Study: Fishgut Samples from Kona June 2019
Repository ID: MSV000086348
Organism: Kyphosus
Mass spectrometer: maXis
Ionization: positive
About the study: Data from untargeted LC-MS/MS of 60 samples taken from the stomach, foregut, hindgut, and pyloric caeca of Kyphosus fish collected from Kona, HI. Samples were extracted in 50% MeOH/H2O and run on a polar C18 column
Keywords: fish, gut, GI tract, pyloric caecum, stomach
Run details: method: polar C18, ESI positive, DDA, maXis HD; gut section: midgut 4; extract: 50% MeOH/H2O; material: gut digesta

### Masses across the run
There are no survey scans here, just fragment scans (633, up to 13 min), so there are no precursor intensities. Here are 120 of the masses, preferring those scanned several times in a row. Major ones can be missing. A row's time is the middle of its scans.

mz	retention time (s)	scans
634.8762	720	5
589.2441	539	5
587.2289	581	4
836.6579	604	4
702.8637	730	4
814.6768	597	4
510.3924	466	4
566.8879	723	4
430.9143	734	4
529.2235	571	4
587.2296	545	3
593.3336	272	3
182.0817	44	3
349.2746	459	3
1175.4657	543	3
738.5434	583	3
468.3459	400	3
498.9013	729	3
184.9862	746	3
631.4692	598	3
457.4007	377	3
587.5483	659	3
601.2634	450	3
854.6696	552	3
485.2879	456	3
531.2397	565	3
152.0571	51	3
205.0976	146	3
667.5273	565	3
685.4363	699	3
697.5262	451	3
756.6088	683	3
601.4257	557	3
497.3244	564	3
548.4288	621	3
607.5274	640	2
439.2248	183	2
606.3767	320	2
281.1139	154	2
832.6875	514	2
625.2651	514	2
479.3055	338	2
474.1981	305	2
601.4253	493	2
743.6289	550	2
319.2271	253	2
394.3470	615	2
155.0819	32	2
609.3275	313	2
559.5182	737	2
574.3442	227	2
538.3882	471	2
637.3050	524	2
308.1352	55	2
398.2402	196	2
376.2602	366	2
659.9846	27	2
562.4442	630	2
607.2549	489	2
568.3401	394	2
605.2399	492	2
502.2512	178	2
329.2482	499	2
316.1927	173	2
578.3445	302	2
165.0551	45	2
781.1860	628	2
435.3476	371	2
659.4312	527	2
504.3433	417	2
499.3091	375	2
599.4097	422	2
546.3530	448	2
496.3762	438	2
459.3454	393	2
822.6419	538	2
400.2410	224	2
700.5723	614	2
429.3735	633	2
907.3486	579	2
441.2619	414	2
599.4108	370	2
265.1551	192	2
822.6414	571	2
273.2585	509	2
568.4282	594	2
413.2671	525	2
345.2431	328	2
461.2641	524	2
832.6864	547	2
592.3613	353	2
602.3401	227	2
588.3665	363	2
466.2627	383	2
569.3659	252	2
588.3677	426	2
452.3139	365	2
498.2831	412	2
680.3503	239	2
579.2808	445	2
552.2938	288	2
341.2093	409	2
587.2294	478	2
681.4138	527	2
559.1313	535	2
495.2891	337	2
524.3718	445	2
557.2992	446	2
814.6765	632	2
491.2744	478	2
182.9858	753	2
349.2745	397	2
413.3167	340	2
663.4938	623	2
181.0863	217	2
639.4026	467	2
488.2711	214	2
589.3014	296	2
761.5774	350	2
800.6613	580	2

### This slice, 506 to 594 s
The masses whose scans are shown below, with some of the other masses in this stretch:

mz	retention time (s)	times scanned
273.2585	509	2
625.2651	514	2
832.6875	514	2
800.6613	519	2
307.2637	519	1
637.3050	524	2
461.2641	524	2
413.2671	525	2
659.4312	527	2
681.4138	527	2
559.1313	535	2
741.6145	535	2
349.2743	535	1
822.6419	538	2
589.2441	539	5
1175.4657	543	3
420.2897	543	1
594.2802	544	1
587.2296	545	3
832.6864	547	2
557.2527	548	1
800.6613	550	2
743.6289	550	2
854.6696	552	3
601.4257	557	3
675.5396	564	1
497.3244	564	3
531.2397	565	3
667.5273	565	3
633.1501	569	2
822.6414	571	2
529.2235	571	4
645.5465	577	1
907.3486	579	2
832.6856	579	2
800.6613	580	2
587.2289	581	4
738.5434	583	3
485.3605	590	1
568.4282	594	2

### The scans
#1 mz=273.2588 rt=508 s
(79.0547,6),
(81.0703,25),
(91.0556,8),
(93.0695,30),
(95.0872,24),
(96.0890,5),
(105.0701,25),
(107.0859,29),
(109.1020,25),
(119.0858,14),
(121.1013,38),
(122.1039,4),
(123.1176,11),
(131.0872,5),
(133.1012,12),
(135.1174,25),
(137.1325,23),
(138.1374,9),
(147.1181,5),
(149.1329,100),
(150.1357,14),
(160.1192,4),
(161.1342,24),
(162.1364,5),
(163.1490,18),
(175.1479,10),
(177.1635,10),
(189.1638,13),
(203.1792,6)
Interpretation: Ion formula C20H33+; adduct and structure open. (p = 1.00).
Peak formulas, by exact mass: m/z 79.0547 C6H7+; m/z 81.0703 C6H9+; m/z 93.0695 C7H9+; m/z 105.0701 C8H9+; m/z 107.0859 C8H11+; m/z 109.1020 C8H13+; m/z 119.0858 C9H11+; m/z 121.1013 C9H13+; m/z 123.1176 C9H15+; m/z 133.1012 C10H13+; m/z 135.1174 C10H15+; m/z 137.1325 C10H17+; m/z 147.1181 C11H15+; m/z 149.1329 C11H17+; m/z 163.1490 C12H19+; m/z 175.1479 C13H19+; m/z 177.1635 C13H21+; m/z 189.1638 C14H21+; m/z 203.1792 C15H23+

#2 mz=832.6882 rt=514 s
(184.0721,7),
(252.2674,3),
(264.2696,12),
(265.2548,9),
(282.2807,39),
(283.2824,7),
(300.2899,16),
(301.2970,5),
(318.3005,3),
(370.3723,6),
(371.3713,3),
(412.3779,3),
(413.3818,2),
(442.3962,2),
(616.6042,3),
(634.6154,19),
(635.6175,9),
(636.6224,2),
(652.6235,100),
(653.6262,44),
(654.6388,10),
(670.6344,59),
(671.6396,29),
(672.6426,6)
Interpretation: Ion C47H94NO10+, likely [M+H]+ of C47H93NO10; structure open. (p = 0.99).
Peak formulas, by exact mass: m/z 264.2696 C18H34N+; m/z 282.2807 C18H36NO+; m/z 300.2899 C18H38NO2+; m/z 634.6154 C41H80NO3+; m/z 652.6235 C41H82NO4+; m/z 654.6388 C41H84NO4+; m/z 670.6344 C41H84NO5+

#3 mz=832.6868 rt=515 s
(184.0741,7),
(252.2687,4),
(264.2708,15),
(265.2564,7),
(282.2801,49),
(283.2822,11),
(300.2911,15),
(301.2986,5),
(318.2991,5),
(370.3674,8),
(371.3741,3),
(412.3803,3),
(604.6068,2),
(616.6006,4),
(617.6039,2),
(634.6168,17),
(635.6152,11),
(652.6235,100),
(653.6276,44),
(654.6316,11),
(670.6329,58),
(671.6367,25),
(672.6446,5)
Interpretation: Ion C47H94NO10+, likely [M+H]+ of C47H93NO10; structure open. (p = 0.99). Class: Sphingolipids.
Peak formulas, by exact mass: m/z 282.2801 C18H36NO+; m/z 300.2911 C18H38NO2+; m/z 370.3674 C23H48NO2+; m/z 634.6168 C41H80NO3+; m/z 635.6152 C45H79O+; m/z 652.6235 C41H82NO4+

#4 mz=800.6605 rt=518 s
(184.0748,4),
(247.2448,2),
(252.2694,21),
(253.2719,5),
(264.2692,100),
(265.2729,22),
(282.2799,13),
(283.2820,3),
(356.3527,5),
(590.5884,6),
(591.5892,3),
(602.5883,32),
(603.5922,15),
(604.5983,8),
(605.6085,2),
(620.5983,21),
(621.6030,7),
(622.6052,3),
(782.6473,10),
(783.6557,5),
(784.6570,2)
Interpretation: Ion C46H90NO9+, likely [M+H]+ of C46H89NO9; structure open. (p = 0.99). Class: Fatty Acyls.
Peak formulas, by exact mass: m/z 252.2694 C17H34N+; m/z 264.2692 C18H34N+; m/z 282.2799 C18H36NO+; m/z 356.3527 C22H46NO2+; m/z 590.5884 C39H76NO2+; m/z 602.5883 C40H76NO2+; m/z 620.5983 C40H78NO3+

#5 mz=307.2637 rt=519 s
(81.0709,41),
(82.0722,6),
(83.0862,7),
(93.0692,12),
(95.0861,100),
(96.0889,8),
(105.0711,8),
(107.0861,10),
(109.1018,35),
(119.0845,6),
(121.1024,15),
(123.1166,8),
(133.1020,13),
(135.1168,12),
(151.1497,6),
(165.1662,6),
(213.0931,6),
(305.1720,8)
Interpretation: Ion formula C20H35O2+; adduct and structure open. (p = 1.00). Class: Fatty Acyls.
Peak formulas, by exact mass: m/z 81.0709 C6H9+; m/z 83.0862 C6H11+; m/z 93.0692 C7H9+; m/z 95.0861 C7H11+; m/z 105.0711 C8H9+; m/z 107.0861 C8H11+; m/z 109.1018 C8H13+; m/z 121.1024 C9H13+; m/z 123.1166 C9H15+; m/z 133.1020 C10H13+; m/z 135.1168 C10H15+

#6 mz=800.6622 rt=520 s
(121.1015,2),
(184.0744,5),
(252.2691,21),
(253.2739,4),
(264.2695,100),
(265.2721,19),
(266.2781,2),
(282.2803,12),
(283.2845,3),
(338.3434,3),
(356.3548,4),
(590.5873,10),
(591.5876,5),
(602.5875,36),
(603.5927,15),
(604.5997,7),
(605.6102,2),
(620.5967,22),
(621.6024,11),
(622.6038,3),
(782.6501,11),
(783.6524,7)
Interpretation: Ion C46H90NO9+, likely [M+H]+ of C46H89NO9; structure open. (p = 0.99). Class: Fatty Acyls.
Peak formulas, by exact mass: m/z 252.2691 C17H34N+; m/z 264.2695 C18H34N+; m/z 282.2803 C18H36NO+; m/z 356.3548 C22H46NO2+; m/z 590.5873 C39H76NO2+; m/z 591.5876 C43H75+; m/z 602.5875 C40H76NO2+; m/z 620.5967 C40H78NO3+; m/z 782.6501 C46H88NO8+

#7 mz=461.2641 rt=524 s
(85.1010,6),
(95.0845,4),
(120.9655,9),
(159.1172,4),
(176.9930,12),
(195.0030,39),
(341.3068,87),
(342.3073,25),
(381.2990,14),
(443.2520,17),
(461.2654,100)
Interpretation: LPA 18:0, C21H43O7P, [M+Na]+ (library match). The spectrum gives chain length, not branching or attachment site. Belongs to lysophosphatidic acid.
Peak formulas, by exact mass: m/z 85.1010 C6H13+; m/z 176.9930 C3H7NaO5P+; m/z 195.0030 C3H9NaO6P+; m/z 381.2990 C21H42NaO4+; m/z 461.2654 C21H43NaO7P+ precursor

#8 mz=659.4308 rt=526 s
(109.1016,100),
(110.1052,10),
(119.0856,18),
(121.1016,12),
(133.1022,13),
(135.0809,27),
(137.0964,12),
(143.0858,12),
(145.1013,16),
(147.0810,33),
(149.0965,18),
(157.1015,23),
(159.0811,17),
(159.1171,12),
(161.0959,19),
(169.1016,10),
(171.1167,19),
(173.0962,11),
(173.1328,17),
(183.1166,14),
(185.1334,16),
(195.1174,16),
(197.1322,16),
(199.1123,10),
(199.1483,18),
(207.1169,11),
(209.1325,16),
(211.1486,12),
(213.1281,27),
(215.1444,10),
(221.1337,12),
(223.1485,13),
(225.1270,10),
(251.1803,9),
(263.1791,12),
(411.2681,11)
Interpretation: Putatively Fucoxanthin (C42H58O6, [M+H]+): CC1(C)CC(OC(C)=O)CC(C)(O)C1=C=CC(C)=CC=CC(C)=CC=CC=C(C)C=CC=C(C)C(=O)CC12OC1(C)CC(O)CC2(C)C.
Peak formulas, by exact mass: m/z 109.1016 C8H13+; m/z 119.0856 C9H11+; m/z 121.1016 C9H13+; m/z 133.1022 C10H13+; m/z 135.0809 C9H11O+; m/z 137.0964 C9H13O+; m/z 143.0858 C11H11+; m/z 145.1013 C11H13+; m/z 147.0810 C10H11O+; m/z 149.0965 C10H13O+; m/z 157.1015 C12H13+; m/z 159.0811 C11H11O+; m/z 159.1171 C12H15+; m/z 161.0959 C11H13O+; m/z 169.1016 C13H13+; m/z 171.1167 C13H15+; m/z 173.0962 C12H13O+; m/z 173.1328 C13H17+; m/z 183.1166 C14H15+; m/z 185.1334 C14H17+; m/z 195.1174 C15H15+; m/z 197.1322 C15H17+; m/z 199.1123 C14H15O+; m/z 199.1483 C15H19+; m/z 207.1169 C16H15+; m/z 209.1325 C16H17+; m/z 211.1486 C16H19+; m/z 213.1281 C15H17O+; m/z 215.1444 C15H19O+; m/z 221.1337 C17H17+; m/z 223.1485 C17H19+; m/z 225.1270 C16H17O+; m/z 251.1803 C19H23+; m/z 263.1791 C20H23+

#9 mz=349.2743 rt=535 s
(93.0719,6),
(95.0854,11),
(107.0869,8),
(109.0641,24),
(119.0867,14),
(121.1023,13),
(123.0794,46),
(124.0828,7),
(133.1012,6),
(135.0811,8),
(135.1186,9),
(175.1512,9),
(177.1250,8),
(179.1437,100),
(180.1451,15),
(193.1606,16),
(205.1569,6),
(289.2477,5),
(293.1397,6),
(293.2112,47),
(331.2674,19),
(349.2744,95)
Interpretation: Ion formula C22H37O3+; adduct and structure open. This scan alone may not settle the call. (p = 0.97).
Peak formulas, by exact mass: m/z 95.0854 C7H11+; m/z 109.0641 C7H9O+; m/z 119.0867 C9H11+; m/z 121.1023 C9H13+; m/z 133.1012 C10H13+; m/z 135.0811 C9H11O+; m/z 179.1437 C12H19O+; m/z 293.2112 C18H29O3+; m/z 349.2744 C22H37O3+ precursor

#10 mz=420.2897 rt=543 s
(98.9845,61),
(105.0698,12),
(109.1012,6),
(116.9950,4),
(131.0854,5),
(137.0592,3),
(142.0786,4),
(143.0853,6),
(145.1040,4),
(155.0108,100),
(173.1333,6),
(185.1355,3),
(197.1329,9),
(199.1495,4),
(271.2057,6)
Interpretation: By mass alone: 173.1333 C13H17+, 143.0853 C11H11+, 131.0854 C10H11+, 109.1012 C8H13+, 105.0698 C8H9+.

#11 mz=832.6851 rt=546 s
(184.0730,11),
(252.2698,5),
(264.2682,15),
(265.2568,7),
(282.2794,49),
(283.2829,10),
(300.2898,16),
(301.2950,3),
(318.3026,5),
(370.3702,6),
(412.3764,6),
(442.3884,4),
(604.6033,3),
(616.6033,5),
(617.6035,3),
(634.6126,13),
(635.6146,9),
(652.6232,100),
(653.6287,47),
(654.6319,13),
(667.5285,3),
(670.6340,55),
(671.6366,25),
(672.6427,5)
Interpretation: Ion C47H94NO10+, likely [M+H]+ of C47H93NO10; structure open. (p = 0.99). Class: Sphingolipids.
Peak formulas, by exact mass: m/z 252.2698 C17H34N+; m/z 264.2682 C18H34N+; m/z 282.2794 C18H36NO+; m/z 300.2898 C18H38NO2+; m/z 318.3026 C18H40NO3+; m/z 370.3702 C23H48NO2+; m/z 634.6126 C41H80NO3+; m/z 635.6146 C45H79O+; m/z 652.6232 C41H82NO4+; m/z 670.6340 C41H84NO5+

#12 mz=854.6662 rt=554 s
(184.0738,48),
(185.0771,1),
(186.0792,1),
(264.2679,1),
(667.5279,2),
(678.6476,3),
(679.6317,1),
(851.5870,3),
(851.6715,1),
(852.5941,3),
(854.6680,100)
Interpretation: The ion is best explained as C49H93NO8P+.
Peak formulas, by exact mass: m/z 184.0738 C5H15NO4P+; m/z 854.6680 C49H93NO8P+ precursor

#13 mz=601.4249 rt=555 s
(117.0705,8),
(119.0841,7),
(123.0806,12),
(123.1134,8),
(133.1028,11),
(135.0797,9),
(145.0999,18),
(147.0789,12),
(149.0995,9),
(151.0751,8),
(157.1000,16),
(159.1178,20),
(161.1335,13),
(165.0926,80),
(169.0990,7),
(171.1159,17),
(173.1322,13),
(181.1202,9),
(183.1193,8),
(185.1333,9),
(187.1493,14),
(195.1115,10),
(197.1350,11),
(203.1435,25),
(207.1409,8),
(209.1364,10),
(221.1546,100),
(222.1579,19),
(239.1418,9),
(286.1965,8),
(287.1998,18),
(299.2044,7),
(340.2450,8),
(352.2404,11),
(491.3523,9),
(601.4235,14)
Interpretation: Tentative composition C40H57O4+. This scan alone may not settle the call.

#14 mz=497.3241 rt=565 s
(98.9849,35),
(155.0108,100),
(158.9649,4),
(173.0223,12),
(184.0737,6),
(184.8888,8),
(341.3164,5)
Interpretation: A weak lead: LPG O-18:1, C24H49O8P, [M+H]+. (p = 0.55).
Peak formulas, by exact mass: m/z 98.9849 H4O4P+; m/z 155.0108 C3H8O5P+; m/z 173.0223 C3H10O6P+

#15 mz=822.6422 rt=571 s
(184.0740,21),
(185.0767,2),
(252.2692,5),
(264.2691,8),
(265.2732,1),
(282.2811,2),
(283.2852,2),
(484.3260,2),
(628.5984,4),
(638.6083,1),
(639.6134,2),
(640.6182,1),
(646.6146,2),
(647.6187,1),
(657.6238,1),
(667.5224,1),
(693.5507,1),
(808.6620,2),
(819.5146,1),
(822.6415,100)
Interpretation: [M+H]+ of PC O-40:5, C48H88NO7P (rule-based lipid annotation).
Peak formulas, by exact mass: m/z 184.0740 C5H15NO4P+; m/z 252.2692 C17H34N+; m/z 264.2691 C18H34N+; m/z 282.2811 C18H36NO+; m/z 638.6083 C40H80NO4+; m/z 646.6146 C42H80NO3+; m/z 822.6415 C48H89NO7P+ precursor

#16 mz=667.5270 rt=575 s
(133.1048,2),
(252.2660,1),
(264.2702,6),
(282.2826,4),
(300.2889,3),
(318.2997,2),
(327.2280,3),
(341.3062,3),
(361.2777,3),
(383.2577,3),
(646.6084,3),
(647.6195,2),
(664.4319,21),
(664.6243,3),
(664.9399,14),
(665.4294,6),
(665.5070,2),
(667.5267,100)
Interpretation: Ion formula C41H72NaO5+; adduct and structure open. This ion alone may not settle the call.

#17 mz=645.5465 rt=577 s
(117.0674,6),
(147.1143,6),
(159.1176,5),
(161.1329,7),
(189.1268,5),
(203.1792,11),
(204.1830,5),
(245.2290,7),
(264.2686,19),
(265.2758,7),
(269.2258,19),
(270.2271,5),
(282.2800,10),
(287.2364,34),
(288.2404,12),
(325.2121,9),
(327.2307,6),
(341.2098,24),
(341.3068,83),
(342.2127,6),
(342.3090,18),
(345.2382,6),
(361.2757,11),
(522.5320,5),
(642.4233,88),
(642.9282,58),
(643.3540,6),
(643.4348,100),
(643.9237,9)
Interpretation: Ion formula C41H73O5+; adduct and structure open. Some main peaks are unassigned, so the spectrum may be mixed.

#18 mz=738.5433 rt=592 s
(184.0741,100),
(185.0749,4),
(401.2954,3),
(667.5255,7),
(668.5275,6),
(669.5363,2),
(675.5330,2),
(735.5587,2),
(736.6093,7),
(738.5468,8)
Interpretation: Level 3: PC O-34:5 | C42H76NO7P | [M+H]+.
Peak formulas, by exact mass: m/z 184.0741 C5H15NO4P+; m/z 738.5468 C42H77NO7P+ precursor

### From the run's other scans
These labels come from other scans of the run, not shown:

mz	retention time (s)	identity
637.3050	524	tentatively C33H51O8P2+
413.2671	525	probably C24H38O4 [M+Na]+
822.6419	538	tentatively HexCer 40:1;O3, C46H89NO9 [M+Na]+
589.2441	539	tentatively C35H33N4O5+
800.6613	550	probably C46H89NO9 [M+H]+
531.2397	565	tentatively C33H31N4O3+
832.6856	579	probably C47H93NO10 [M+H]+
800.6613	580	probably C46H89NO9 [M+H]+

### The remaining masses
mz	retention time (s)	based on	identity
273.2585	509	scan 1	C20H33+
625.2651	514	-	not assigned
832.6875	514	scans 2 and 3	probably C47H93NO10 [M+H]+
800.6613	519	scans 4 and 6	probably C46H89NO9 [M+H]+
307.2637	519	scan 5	C20H35O2+
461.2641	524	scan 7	putatively LPA 18:0, C21H43O7P [M+Na]+
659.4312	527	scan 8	putatively Fucoxanthin, C42H58O6 [M+H]+
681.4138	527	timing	probably [M+Na]+ of the molecule that gives 659.4312 (putatively Fucoxanthin)
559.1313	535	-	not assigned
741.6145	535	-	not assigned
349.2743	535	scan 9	probably C22H37O3+
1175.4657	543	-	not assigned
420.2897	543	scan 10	not assigned
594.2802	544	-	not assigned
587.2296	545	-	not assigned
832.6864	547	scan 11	probably C47H93NO10 [M+H]+
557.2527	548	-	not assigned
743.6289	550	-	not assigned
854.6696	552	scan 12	C49H93NO8P+
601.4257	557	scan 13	tentatively C40H57O4+
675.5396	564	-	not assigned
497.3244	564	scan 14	tentatively LPG O-18:1, C24H49O8P [M+H]+
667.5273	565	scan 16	probably C41H72NaO5+
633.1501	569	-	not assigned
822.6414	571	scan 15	PC O-40:5, C48H88NO7P [M+H]+
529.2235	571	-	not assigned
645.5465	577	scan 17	probably C41H73O5+ (the spectrum may be mixed)
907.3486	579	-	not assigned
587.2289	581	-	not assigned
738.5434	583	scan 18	PC O-34:5, C42H76NO7P [M+H]+
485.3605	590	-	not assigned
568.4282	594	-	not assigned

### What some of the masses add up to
- At 527 s, 2 masses probably come from one molecule, putatively Fucoxanthin (C42H58O6): 659.4312 [M+H]+ and 681.4138 [M+Na]+.